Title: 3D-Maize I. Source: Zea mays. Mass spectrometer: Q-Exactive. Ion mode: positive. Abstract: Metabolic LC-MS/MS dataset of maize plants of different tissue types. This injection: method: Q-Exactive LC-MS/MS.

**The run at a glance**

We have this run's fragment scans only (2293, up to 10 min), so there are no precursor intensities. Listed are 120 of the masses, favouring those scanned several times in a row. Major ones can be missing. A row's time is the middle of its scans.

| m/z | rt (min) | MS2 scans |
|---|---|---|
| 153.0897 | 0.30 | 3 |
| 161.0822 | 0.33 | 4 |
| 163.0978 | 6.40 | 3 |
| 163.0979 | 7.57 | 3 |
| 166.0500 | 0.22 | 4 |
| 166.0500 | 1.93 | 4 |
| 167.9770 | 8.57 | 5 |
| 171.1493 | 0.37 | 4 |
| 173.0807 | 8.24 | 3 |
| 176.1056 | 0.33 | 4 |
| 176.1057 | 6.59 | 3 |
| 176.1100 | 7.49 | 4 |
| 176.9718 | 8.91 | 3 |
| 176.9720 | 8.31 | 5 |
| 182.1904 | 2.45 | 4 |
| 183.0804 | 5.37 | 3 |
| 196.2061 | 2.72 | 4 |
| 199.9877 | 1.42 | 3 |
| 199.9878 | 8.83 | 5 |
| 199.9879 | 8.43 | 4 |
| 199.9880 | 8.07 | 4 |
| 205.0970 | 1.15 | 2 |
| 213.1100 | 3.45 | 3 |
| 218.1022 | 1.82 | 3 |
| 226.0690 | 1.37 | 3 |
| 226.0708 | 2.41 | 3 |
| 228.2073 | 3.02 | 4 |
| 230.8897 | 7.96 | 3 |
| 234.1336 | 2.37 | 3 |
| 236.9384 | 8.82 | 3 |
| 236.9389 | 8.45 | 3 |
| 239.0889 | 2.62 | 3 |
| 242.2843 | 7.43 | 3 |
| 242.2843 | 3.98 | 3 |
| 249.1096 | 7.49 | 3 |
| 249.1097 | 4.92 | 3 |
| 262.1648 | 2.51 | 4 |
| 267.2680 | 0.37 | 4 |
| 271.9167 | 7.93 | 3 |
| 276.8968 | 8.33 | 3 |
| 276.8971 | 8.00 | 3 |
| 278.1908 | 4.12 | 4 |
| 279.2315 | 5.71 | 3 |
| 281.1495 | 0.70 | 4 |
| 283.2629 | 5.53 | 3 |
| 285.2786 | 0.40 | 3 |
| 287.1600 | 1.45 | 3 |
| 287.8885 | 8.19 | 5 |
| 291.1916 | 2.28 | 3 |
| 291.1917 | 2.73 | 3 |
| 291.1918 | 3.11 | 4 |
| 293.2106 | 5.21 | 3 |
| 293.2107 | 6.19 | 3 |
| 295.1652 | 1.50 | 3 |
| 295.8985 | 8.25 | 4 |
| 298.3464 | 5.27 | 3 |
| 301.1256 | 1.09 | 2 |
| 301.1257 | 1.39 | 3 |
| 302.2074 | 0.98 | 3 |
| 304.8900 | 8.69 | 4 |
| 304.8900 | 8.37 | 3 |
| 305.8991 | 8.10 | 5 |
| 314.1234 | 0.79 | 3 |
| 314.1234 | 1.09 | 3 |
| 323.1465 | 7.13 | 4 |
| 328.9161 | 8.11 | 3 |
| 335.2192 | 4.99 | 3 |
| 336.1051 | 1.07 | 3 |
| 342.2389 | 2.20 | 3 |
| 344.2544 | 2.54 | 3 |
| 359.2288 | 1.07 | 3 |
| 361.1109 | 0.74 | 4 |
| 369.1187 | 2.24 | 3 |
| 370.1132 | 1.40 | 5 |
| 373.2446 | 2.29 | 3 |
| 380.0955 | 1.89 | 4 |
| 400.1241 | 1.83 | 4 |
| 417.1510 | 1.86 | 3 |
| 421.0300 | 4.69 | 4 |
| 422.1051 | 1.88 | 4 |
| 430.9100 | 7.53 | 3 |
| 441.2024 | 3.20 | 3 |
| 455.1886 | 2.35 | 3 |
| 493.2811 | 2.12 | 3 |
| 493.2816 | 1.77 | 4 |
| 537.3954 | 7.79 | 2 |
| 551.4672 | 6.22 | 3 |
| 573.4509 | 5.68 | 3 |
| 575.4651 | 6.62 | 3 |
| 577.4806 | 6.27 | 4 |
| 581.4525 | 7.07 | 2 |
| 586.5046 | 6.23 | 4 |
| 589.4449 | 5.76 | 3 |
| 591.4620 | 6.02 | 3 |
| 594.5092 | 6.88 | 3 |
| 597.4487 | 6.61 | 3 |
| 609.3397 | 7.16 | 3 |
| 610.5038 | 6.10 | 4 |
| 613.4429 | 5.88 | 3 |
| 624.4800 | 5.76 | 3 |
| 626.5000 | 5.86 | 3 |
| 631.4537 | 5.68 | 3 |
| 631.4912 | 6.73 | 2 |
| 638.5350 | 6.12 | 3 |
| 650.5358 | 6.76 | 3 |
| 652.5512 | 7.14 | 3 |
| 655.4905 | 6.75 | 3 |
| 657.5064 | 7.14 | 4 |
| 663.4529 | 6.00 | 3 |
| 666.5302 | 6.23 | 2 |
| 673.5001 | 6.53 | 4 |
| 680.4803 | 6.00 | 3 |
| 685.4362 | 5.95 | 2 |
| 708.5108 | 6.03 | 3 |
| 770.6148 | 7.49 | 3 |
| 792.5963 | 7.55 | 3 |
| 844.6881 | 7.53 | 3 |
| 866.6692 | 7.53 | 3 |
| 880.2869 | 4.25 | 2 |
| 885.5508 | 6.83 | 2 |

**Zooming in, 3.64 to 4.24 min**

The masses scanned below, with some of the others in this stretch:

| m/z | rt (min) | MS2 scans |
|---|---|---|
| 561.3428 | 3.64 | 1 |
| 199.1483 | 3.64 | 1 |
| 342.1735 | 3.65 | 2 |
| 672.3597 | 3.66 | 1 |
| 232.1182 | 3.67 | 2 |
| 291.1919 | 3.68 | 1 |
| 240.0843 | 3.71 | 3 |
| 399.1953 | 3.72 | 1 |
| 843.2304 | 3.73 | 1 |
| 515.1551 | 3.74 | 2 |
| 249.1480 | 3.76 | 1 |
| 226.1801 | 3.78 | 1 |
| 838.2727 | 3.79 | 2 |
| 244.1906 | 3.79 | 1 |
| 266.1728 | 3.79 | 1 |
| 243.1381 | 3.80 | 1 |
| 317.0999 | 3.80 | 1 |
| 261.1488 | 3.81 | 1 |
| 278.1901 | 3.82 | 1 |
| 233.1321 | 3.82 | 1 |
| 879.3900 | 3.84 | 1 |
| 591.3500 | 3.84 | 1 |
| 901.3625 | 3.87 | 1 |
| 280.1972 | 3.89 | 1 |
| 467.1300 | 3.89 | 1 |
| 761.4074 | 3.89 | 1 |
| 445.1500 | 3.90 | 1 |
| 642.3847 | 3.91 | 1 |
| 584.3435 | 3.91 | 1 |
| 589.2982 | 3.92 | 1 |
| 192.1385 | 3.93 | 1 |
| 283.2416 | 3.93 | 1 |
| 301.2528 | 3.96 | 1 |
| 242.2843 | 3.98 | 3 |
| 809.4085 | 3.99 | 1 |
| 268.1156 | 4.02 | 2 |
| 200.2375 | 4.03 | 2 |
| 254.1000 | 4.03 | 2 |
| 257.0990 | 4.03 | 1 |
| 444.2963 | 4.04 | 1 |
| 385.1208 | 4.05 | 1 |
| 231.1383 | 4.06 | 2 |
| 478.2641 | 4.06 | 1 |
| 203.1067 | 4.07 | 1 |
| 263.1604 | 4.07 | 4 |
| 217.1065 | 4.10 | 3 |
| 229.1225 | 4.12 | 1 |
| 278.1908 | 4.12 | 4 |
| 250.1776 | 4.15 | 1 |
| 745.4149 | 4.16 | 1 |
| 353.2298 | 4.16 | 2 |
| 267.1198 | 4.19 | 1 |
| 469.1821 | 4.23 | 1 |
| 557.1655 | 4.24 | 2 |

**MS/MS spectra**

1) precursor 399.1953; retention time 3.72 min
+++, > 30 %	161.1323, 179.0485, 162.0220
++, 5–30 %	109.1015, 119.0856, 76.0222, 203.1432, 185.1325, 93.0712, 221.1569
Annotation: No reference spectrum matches. No formula scored well. Low-mass fragments fit 161.1323 C12H17+, 119.0856 C9H11+, 109.1015 C8H13+.

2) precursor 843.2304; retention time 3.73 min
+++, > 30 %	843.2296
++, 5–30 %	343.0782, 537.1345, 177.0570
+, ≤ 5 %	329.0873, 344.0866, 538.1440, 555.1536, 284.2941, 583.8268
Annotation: Composition C38H44NaO20+; not identified further. A better scan would help confirm this.

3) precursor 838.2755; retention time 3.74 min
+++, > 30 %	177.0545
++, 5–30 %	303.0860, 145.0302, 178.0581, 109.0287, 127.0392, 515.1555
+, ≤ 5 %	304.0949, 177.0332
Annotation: [M+NH4]+ of C38H44O20: Smiglaside C (Not validated), COc1cc(C=CC(=O)OCC2OC(CO)(OC3OC(COC(C)=O)C(OC(C)=O)C(O)C3OC(C)=O)C(OC(=O)C=Cc3ccc(O)c(OC)c3)C2O)ccc1O, or an isomer much like it. (p = 0.98). Class: Carboxylic acids and derivatives.
Candidates for C38H44O20 [M+NH4]+, with the chance of each: Smiglaside C (Not validated), COc1cc(C=CC(=O)OCC2OC(CO)(OC3OC(COC(C)=O)C(OC(C)=O)C(O)C3OC(C)=O)C(OC(=O)C=Cc3ccc(O)c(OC)c3)C2O)ccc1O, p=0.35 | COc1cc(C=CC(=O)OCC2OC(COC(C)=O)(OC3OC(COC(C)=O)C(O)C(O)C3O)C(OC(=O)C=Cc3ccc(O)c(OC)c3)C2OC(C)=O)ccc1O, p=0.03 | something else, p=0.62
Annotated peaks: 109.0287 C6H5O2+ | 127.0392 C6H7O3+ | 177.0545 C10H9O3+ | 303.0860 C16H15O6+ | 515.1555 C26H27O11+

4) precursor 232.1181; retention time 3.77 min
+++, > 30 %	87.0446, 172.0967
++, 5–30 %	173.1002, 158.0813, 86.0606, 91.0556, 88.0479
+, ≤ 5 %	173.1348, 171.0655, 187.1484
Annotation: Tentatively 2-[acetyl(2-acetyloxyethyl)amino]ethyl acetate, CC(=O)OCCN(CCOC(C)=O)C(C)=O (C10H17NO5, [M+H]+). (p = 0.51).
Candidates for C10H17NO5 [M+H]+, with the chance of each: 2-[acetyl(2-acetyloxyethyl)amino]ethyl acetate, CC(=O)OCCN(CCOC(C)=O)C(C)=O, p=0.51 | something else, p=0.49
Annotated peaks: 86.0606 C4H8NO+ | 87.0446 C4H7O2+ | 158.0813 C7H12NO3+ loss of C3H6O2 | 171.0655 C8H11O4+ loss of C2H7NO | 172.0967 C8H14NO3+ loss of C2H4O2

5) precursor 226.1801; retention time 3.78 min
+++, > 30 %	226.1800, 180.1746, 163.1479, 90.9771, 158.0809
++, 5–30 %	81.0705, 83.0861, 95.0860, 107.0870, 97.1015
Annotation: Composition C13H24NO2+; not identified further. A better scan would help confirm this. (p = 0.97).
Annotated peaks: 81.0705 C6H9+ | 83.0861 C6H11+ | 95.0860 C7H11+ | 97.1015 C7H13+ | 163.1479 C12H19+ loss of CH5NO2 | 180.1746 C12H22N+ loss of CH2O2 | 226.1800 C13H24NO2+ precursor

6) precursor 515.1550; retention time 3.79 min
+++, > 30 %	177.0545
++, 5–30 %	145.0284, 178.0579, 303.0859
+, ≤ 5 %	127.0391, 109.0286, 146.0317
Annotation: Likely formula C26H26O11 ([M+H]+, ion C26H27O11+). (p = 0.71). Class: Cinnamic acids and derivatives.
Candidates for C26H28O12 [M+H-H2O]+, with the chance of each: COc1cc(C=CC(=O)OC2C(O)C(O)C(O)C(OC(=O)C=Cc3ccc(O)c(OC)c3)C2O)ccc1O, p=0.09 | COc1cc(C=CC(=O)OC2C(O)C(O)C(OC(=O)C=Cc3ccc(O)c(OC)c3)C(O)C2O)ccc1O, p=0.06 | something else, p=0.85
Annotated peaks: 109.0286 C6H5O2+ | 127.0391 C6H7O3+ | 145.0284 C9H5O2+ | 177.0545 C10H9O3+

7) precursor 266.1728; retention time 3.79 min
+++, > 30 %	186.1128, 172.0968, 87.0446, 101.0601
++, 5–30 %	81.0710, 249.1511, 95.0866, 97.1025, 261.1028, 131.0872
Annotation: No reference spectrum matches. No formula scored well. Low-mass fragments fit 101.0601 C5H9O2+, 87.0446 C4H7O2+.

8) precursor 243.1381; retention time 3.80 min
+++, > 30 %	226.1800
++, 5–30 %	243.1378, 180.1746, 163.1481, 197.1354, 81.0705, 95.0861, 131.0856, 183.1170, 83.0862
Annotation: Composition C16H19O2+; not identified further. A better scan would help confirm this. Much of the strong signal is not assigned to this ion.

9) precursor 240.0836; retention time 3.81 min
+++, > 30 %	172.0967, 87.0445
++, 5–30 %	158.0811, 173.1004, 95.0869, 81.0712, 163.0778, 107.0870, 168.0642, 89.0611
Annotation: Likely formula C9H15NO5 ([M+Na]+, ion C9H15NNaO5+). This ion alone may not settle the call. (p = 0.82).
Annotated peaks: 87.0445 C4H7O2+ | 158.0811 C7H12NO3+ loss of C2H3NaO2 | 168.0642 C6H11NNaO3+ loss of C3H4O2 | 172.0967 C8H14NO3+ loss of CHNaO2

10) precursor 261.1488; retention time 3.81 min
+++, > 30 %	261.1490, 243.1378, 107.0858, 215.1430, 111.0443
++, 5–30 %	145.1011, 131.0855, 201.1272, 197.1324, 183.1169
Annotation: Composition C16H21O3+; not identified further. (p = 1.00).
Annotated peaks: 107.0858 C8H11+ | 111.0443 C6H7O2+ | 131.0855 C10H11+ | 145.1011 C11H13+ | 183.1169 C14H15+ loss of C2H6O3 | 197.1324 C15H17+ loss of CH2O2 + H2O | 201.1272 C14H17O+ loss of C2H4O2 | 215.1430 C15H19O+ loss of CH2O2 | 243.1378 C16H19O2+ loss of H2O | 261.1490 C16H21O3+ precursor

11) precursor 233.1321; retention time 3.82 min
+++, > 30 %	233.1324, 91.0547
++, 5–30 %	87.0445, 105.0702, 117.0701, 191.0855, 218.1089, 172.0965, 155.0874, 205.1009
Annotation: Best ion formula, uncertain: C18H17+. The call may need more than this one scan. (p = 0.81).
Annotated peaks: 91.0547 C7H7+ | 105.0702 C8H9+ | 117.0701 C9H9+ | 191.0855 C15H11+ loss of C3H6 | 205.1009 C16H13+ loss of C2H4 | 218.1089 C17H14+• | 233.1324 C18H17+ precursor

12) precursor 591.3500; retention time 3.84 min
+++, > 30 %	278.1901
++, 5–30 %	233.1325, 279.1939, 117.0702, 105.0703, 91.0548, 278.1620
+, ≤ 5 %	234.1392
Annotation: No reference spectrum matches. No formula scored well. Low-mass fragments fit 117.0702 C9H9+, 105.0703 C8H9+, 91.0548 C7H7+.

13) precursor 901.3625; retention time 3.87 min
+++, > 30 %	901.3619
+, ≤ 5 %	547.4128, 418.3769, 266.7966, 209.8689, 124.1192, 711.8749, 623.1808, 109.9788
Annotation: Best ion formula, uncertain: C48H54N4NaO12+. This ion alone may not settle the call.

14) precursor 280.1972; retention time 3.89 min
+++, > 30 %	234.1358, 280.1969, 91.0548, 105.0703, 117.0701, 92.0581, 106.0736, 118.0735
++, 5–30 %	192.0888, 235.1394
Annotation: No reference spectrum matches. No formula scored well.

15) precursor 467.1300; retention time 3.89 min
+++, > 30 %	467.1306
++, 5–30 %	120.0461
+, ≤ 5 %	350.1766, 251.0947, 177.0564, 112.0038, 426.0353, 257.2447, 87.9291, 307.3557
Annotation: Composition C23H24NaO9+; not identified further. This ion alone may not settle the call.

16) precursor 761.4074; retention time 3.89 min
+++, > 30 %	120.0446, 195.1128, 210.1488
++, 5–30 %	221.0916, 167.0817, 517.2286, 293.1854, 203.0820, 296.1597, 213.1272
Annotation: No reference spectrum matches. No formula scored well. Low-mass fragments fit 167.0817 C8H11N2O2+.

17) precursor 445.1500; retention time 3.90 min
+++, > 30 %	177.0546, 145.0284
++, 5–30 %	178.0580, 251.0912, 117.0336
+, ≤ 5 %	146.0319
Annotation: Tentatively Diferuloyl glycerol, COc1cc(C=CC(=O)OCC(O)COC(=O)C=Cc2ccc(O)c(OC)c2)ccc1O (C23H24O9, [M+H]+). (p = 0.61).
Candidates for C23H24O9 [M+H]+, with the chance of each: Diferuloyl glycerol, COc1cc(C=CC(=O)OCC(O)COC(=O)C=Cc2ccc(O)c(OC)c2)ccc1O, p=0.61 | 1,2-diferuloyl-glycerol, COc1cc(C=CC(=O)OCC(CO)OC(=O)C=Cc2ccc(O)c(OC)c2)ccc1O, p=0.26 | something else, p=0.13
Annotated peaks: 117.0336 C8H5O+ | 145.0284 C9H5O2+ | 177.0546 C10H9O3+ | 251.0912 C13H15O5+

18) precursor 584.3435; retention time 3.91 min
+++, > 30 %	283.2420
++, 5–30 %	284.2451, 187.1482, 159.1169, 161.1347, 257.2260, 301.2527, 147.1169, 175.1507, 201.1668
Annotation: Likely formula C30H46O10 ([M+NH4]+, ion C30H50NO10+). (p = 0.98).
Annotated peaks: 147.1169 C11H15+ | 159.1169 C12H15+ | 187.1482 C14H19+ | 283.2420 C21H31+ | 301.2527 C21H33O+

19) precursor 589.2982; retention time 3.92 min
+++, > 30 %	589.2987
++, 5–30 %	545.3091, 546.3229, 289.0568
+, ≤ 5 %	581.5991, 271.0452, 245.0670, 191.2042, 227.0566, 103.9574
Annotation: Elutes with scan 18, and together they fit one molecule, C30H46O10, as [M+NH4]+ there and [M+Na]+ here. The ion is then C30H46NaO10+.
Annotated peaks: 227.0566 C10H11O6+ | 245.0670 C10H13O7+ | 271.0452 C11H11O8+ | 289.0568 C11H13O9+ | 545.3091 C29H46NaO8+ loss of CO2 | 589.2987 C30H46NaO10+ precursor

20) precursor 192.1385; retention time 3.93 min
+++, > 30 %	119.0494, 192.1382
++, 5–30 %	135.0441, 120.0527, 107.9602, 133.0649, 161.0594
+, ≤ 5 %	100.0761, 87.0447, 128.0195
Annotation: Composition C12H18NO+; not identified further. (p = 1.00).
Annotated peaks: 100.0761 C5H10NO+ loss of C7H8 | 119.0494 C8H7O+ loss of C4H11N | 133.0649 C9H9O+ loss of C3H9N | 192.1382 C12H18NO+ precursor

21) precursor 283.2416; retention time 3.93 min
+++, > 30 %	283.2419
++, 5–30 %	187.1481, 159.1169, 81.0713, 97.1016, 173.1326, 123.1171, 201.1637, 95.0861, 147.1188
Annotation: Composition C21H31+; not identified further. A better scan would help confirm this.

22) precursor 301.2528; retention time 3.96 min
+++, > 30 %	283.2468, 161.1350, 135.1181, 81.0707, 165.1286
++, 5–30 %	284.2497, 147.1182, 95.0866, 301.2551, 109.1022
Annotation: Best ion formula, uncertain: C21H33O+.

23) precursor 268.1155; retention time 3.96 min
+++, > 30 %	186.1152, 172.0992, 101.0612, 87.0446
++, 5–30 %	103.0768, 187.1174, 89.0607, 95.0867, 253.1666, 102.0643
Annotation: Composition C11H19NNaO5+; not identified further. This ion alone may not settle the call. Much of the strong signal is not assigned to this ion.

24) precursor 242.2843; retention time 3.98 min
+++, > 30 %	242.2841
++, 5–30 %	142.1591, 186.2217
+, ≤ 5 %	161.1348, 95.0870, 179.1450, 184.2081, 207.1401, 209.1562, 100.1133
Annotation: Composition C16H36N+; not identified further. A better scan would help confirm this. (p = 0.97).
Annotated peaks: 100.1133 C6H14N+ | 142.1591 C9H20N+ | 186.2217 C12H28N+ loss of C4H8 | 242.2841 C16H36N+ precursor

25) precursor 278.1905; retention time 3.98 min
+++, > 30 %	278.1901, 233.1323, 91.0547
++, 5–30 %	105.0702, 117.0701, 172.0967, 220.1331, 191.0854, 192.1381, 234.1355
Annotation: Composition C20H24N+; not identified further. (p = 1.00).
Annotated peaks: 91.0547 C7H7+ | 105.0702 C8H9+ | 117.0701 C9H9+ | 191.0854 C15H11+ loss of C5H13N | 233.1323 C18H17+ loss of C2H7N | 278.1901 C20H24N+ precursor

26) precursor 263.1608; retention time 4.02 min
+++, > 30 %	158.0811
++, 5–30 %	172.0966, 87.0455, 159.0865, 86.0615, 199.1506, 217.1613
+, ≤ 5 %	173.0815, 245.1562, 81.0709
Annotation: Best ion formula, uncertain: C14H24NaO3+. The call may need more than this one scan. Much of the strong signal is not assigned to this ion.

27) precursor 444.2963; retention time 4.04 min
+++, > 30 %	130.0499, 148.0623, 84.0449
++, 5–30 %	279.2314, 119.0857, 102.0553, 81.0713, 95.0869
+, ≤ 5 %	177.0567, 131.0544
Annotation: [M+H]+ of C23H41NO7; a weak lead is 2-(17-carboxyheptadecanoylamino)pentanedioic acid, O=C(O)CCCCCCCCCCCCCCCCC(=O)NC(CCC(=O)O)C(=O)O or something close to it. (p = 0.52). Class: Carboxylic acids and derivatives.
Candidates for C23H41NO7 [M+H]+, with the chance of each: 2-(17-carboxyheptadecanoylamino)pentanedioic acid, O=C(O)CCCCCCCCCCCCCCCCC(=O)NC(CCC(=O)O)C(=O)O, p=0.17 | O=C(O)CCC(NC(=O)CCCCCCCC1OC1CCCCCCCCO)C(=O)O (in silico), p=0.05 | CCCCCCC(O)CC1OC1CCCCCCCC(=O)NC(CCC(=O)O)C(=O)O (in silico), p=0.04 | something else, p=0.74
Annotated peaks: 84.0449 C4H6NO+ | 102.0553 C4H8NO2+ | 119.0857 C9H11+ | 130.0499 C5H8NO3+

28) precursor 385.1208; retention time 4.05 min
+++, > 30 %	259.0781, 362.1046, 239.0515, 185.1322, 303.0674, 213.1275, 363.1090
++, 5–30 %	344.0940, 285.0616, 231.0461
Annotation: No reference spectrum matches. No formula scored well.

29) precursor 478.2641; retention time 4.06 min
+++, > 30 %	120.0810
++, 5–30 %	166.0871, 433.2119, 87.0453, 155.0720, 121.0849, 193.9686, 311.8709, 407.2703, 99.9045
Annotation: Best ion formula, uncertain: C22H40NO10+. The call may need more than this one scan. (p = 0.60).
Annotated peaks: 166.0871 C9H12NO2+

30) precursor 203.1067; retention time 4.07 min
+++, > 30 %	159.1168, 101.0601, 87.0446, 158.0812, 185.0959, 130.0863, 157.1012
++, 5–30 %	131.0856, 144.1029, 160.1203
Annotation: Composition C13H15O2+; not identified further. (p = 0.99).
Annotated peaks: 87.0446 C4H7O2+ | 101.0601 C5H9O2+ | 131.0856 C10H11+ loss of C3H4O2 | 157.1012 C12H13+ loss of CH2O2 | 159.1168 C12H15+ loss of CO2 | 185.0959 C13H13O+ loss of H2O

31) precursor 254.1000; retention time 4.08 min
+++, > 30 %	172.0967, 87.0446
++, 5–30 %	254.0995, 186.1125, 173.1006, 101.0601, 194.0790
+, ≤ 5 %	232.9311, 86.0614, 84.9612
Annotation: Tentatively 2-[acetyl(2-acetyloxyethyl)amino]ethyl acetate, CC(=O)OCCN(CCOC(C)=O)C(C)=O (C10H17NO5, [M+Na]+). (p = 0.64). Class: Carboxylic acids and derivatives.
Candidates for C10H17NO5 [M+Na]+, with the chance of each: 2-[acetyl(2-acetyloxyethyl)amino]ethyl acetate, CC(=O)OCCN(CCOC(C)=O)C(C)=O, p=0.64 | something else, p=0.36
Annotated peaks: 87.0446 C4H7O2+ | 101.0601 C5H9O2+ | 172.0967 C8H14NO3+ loss of C2H3NaO2 | 186.1125 C9H16NO3+ loss of CHNaO2 | 194.0790 C8H13NNaO3+ loss of C2H4O2 | 254.0995 C10H17NNaO5+ precursor

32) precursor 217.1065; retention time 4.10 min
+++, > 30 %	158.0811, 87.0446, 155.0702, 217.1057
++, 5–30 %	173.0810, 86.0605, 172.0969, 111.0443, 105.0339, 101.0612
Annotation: Tentatively Azimexon, CC(C)(N1CC1C#N)N1CC1C(N)=O (C9H14N4O, [M+Na]+). The call may need more than this one scan. (p = 0.50).
Candidates for C9H14N4O [M+Na]+, with the chance of each: Azimexon, CC(C)(N1CC1C#N)N1CC1C(N)=O, p=0.50 | something else, p=0.50
Annotated peaks: 86.0605 C4H8NO+ | 105.0339 C7H5O+ | 158.0811 C8H11N2Na+• | 173.0810 C7H10N4Na+ loss of C2H4O | 217.1057 C9H14N4NaO+ precursor

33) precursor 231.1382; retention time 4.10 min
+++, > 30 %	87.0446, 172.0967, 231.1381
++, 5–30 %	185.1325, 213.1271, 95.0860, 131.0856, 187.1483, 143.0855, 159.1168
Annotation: Composition C15H19O2+; not identified further. (p = 1.00).
Candidates, with the chance of each: Dehydrocostus lactone, C=C1C(=O)OC2C1CCC(=C)C1CCC(=C)C12 as [M+H]+, p=0.08 | Atractylenolide III, C=C1CCCC2(C)CC3(O)OC(=O)C(C)=C3CC12 as [M+H-H2O]+, p=0.04 | C=C1C(=O)OC2C1CCC1(C)C3CC3C(=C)C21 as [M+H]+, p=0.03 | something else, p=0.85
Annotated peaks: 87.0446 C4H7O2+ | 95.0860 C7H11+ | 131.0856 C10H11+ | 143.0855 C11H11+ loss of C4H8O2 | 159.1168 C12H15+ loss of C3H4O2 | 185.1325 C14H17+ loss of CH2O2 | 187.1483 C14H19+ loss of CO2 | 213.1271 C15H17O+ loss of H2O | 231.1381 C15H19O2+ precursor

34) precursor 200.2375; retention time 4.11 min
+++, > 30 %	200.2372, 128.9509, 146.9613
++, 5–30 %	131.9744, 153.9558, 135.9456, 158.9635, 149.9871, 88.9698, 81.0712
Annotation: Best ion formula, uncertain: C13H30N+. A better scan would help confirm this. Much of the strong signal is not assigned to this ion.

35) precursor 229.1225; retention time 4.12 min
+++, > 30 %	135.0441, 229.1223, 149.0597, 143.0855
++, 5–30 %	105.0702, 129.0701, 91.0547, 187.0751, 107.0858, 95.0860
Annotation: Composition C15H17O2+; not identified further. (p = 0.99).
Annotated peaks: 91.0547 C7H7+ | 95.0860 C7H11+ | 105.0702 C8H9+ | 107.0858 C8H11+ | 129.0701 C10H9+ | 135.0441 C8H7O2+ loss of C7H10 | 143.0855 C11H11+ loss of C4H6O2 | 149.0597 C9H9O2+ loss of C6H8 | 187.0751 C12H11O2+ loss of C3H6 | 229.1223 C15H17O2+ precursor

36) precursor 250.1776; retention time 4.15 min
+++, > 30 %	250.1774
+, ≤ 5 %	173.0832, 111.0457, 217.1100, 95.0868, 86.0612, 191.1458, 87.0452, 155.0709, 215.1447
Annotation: Composition C13H25NNaO2+; not identified further. This ion alone may not settle the call.

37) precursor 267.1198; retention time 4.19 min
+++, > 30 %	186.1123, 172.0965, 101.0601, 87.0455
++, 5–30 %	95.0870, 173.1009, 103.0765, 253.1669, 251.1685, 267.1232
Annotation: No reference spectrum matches. No formula scored well. Low-mass fragments fit 101.0601 C5H9O2+.

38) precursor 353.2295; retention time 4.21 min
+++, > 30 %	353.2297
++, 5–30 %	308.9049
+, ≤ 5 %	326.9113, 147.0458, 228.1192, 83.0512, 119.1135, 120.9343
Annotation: Best ion formula, uncertain: C18H34NaO5+. This ion alone may not settle the call.

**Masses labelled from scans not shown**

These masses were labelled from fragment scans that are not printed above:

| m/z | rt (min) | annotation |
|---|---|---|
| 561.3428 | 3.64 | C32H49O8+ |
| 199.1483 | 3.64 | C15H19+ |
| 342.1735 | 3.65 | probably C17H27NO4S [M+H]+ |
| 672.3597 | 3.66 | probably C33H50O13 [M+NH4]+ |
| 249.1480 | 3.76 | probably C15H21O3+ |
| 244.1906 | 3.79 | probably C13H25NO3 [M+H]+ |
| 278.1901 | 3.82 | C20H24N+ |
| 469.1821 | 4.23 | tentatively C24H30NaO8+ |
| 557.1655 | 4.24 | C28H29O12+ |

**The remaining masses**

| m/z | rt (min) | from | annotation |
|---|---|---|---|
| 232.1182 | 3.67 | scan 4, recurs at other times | tentatively 2-[acetyl(2-acetyloxyethyl)amino]ethyl acetate, C10H17NO5 [M+H]+, usually a lab contaminant (perhaps background, or a peak's tail) |
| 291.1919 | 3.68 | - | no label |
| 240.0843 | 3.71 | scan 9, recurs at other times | probably C9H15NO5 [M+Na]+ (perhaps background, or a peak's tail) |
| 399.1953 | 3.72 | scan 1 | no label |
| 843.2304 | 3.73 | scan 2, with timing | probably [M+Na]+ of the molecule that gives 838.2727 (Smiglaside C (Not validated) or an isomer) |
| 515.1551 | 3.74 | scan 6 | probably C26H26O11 [M+H]+ |
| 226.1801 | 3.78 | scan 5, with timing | probably [M+H-H2O]+ of the molecule that gives 244.1906 (C13H25NO3) |
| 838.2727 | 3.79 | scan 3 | Smiglaside C (Not validated) or an isomer, C38H44O20 [M+NH4]+ |
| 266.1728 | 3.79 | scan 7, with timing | probably [M+Na]+ of the molecule that gives 244.1906 (C13H25NO3) |
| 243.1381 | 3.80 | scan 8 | probably C16H19O2+ (the spectrum may be mixed) |
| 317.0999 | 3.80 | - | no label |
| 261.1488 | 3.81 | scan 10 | C16H21O3+ |
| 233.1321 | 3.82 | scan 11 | tentatively C18H17+ |
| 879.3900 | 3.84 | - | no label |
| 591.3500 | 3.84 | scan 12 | no label |
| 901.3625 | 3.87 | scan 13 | tentatively C48H54N4NaO12+ |
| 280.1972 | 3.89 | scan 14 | no label |
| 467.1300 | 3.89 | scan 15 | probably C23H24NaO9+ |
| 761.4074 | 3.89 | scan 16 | no label |
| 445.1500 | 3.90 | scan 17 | tentatively Diferuloyl glycerol, C23H24O9 [M+H]+ |
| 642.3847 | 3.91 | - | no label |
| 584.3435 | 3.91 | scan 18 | probably C30H46O10 [M+NH4]+ |
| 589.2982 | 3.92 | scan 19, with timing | probably [M+Na]+ of the molecule that gives 584.3435 (C30H46O10) |
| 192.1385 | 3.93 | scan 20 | C12H18NO+ |
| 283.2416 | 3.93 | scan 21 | probably C21H31+ |
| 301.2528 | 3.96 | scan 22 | tentatively C21H33O+ |
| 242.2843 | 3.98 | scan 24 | probably C16H36N+ |
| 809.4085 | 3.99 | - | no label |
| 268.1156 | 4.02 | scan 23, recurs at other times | probably C11H19NNaO5+ (the spectrum may be mixed) (perhaps background, or a peak's tail) |
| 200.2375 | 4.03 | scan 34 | tentatively C13H30N+ (the spectrum may be mixed) |
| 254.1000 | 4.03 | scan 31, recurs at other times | tentatively 2-[acetyl(2-acetyloxyethyl)amino]ethyl acetate, C10H17NO5 [M+Na]+, usually a lab contaminant (perhaps background, or a peak's tail) |
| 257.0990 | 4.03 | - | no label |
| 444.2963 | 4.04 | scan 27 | tentatively 2-(17-carboxyheptadecanoylamino)pentanedioic acid or an isomer, C23H41NO7 [M+H]+ |
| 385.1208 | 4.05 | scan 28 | no label |
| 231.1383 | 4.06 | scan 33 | C15H19O2+ |
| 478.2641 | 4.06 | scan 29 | tentatively C22H40NO10+ |
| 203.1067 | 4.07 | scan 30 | C13H15O2+ |
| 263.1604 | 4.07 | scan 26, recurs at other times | tentatively C14H24NaO3+ (the spectrum may be mixed) (perhaps background, or a peak's tail) |
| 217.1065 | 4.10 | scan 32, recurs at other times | tentatively Azimexon, C9H14N4O [M+Na]+ (perhaps background, or a peak's tail) |
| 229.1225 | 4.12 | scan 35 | C15H17O2+ |
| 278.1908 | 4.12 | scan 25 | C20H24N+ |
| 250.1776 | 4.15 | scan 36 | probably C13H25NNaO2+ |
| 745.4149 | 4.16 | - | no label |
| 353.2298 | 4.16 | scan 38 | tentatively C18H34NaO5+ |
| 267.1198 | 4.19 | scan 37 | no label |

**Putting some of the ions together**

- At 3.79 min, 2 masses probably come from one molecule, Smiglaside C (Not validated) or an isomer (C38H44O20): 838.2727 [M+NH4]+ and 843.2304 [M+Na]+.
- At 3.79 min, 3 masses probably come from one molecule, C13H25NO3: 244.1906 [M+H]+, 266.1728 [M+Na]+ and 226.1801 [M+H-H2O]+.
- At 3.91 min, 2 masses probably come from one molecule, C30H46O10: 584.3435 [M+NH4]+ and 589.2982 [M+Na]+.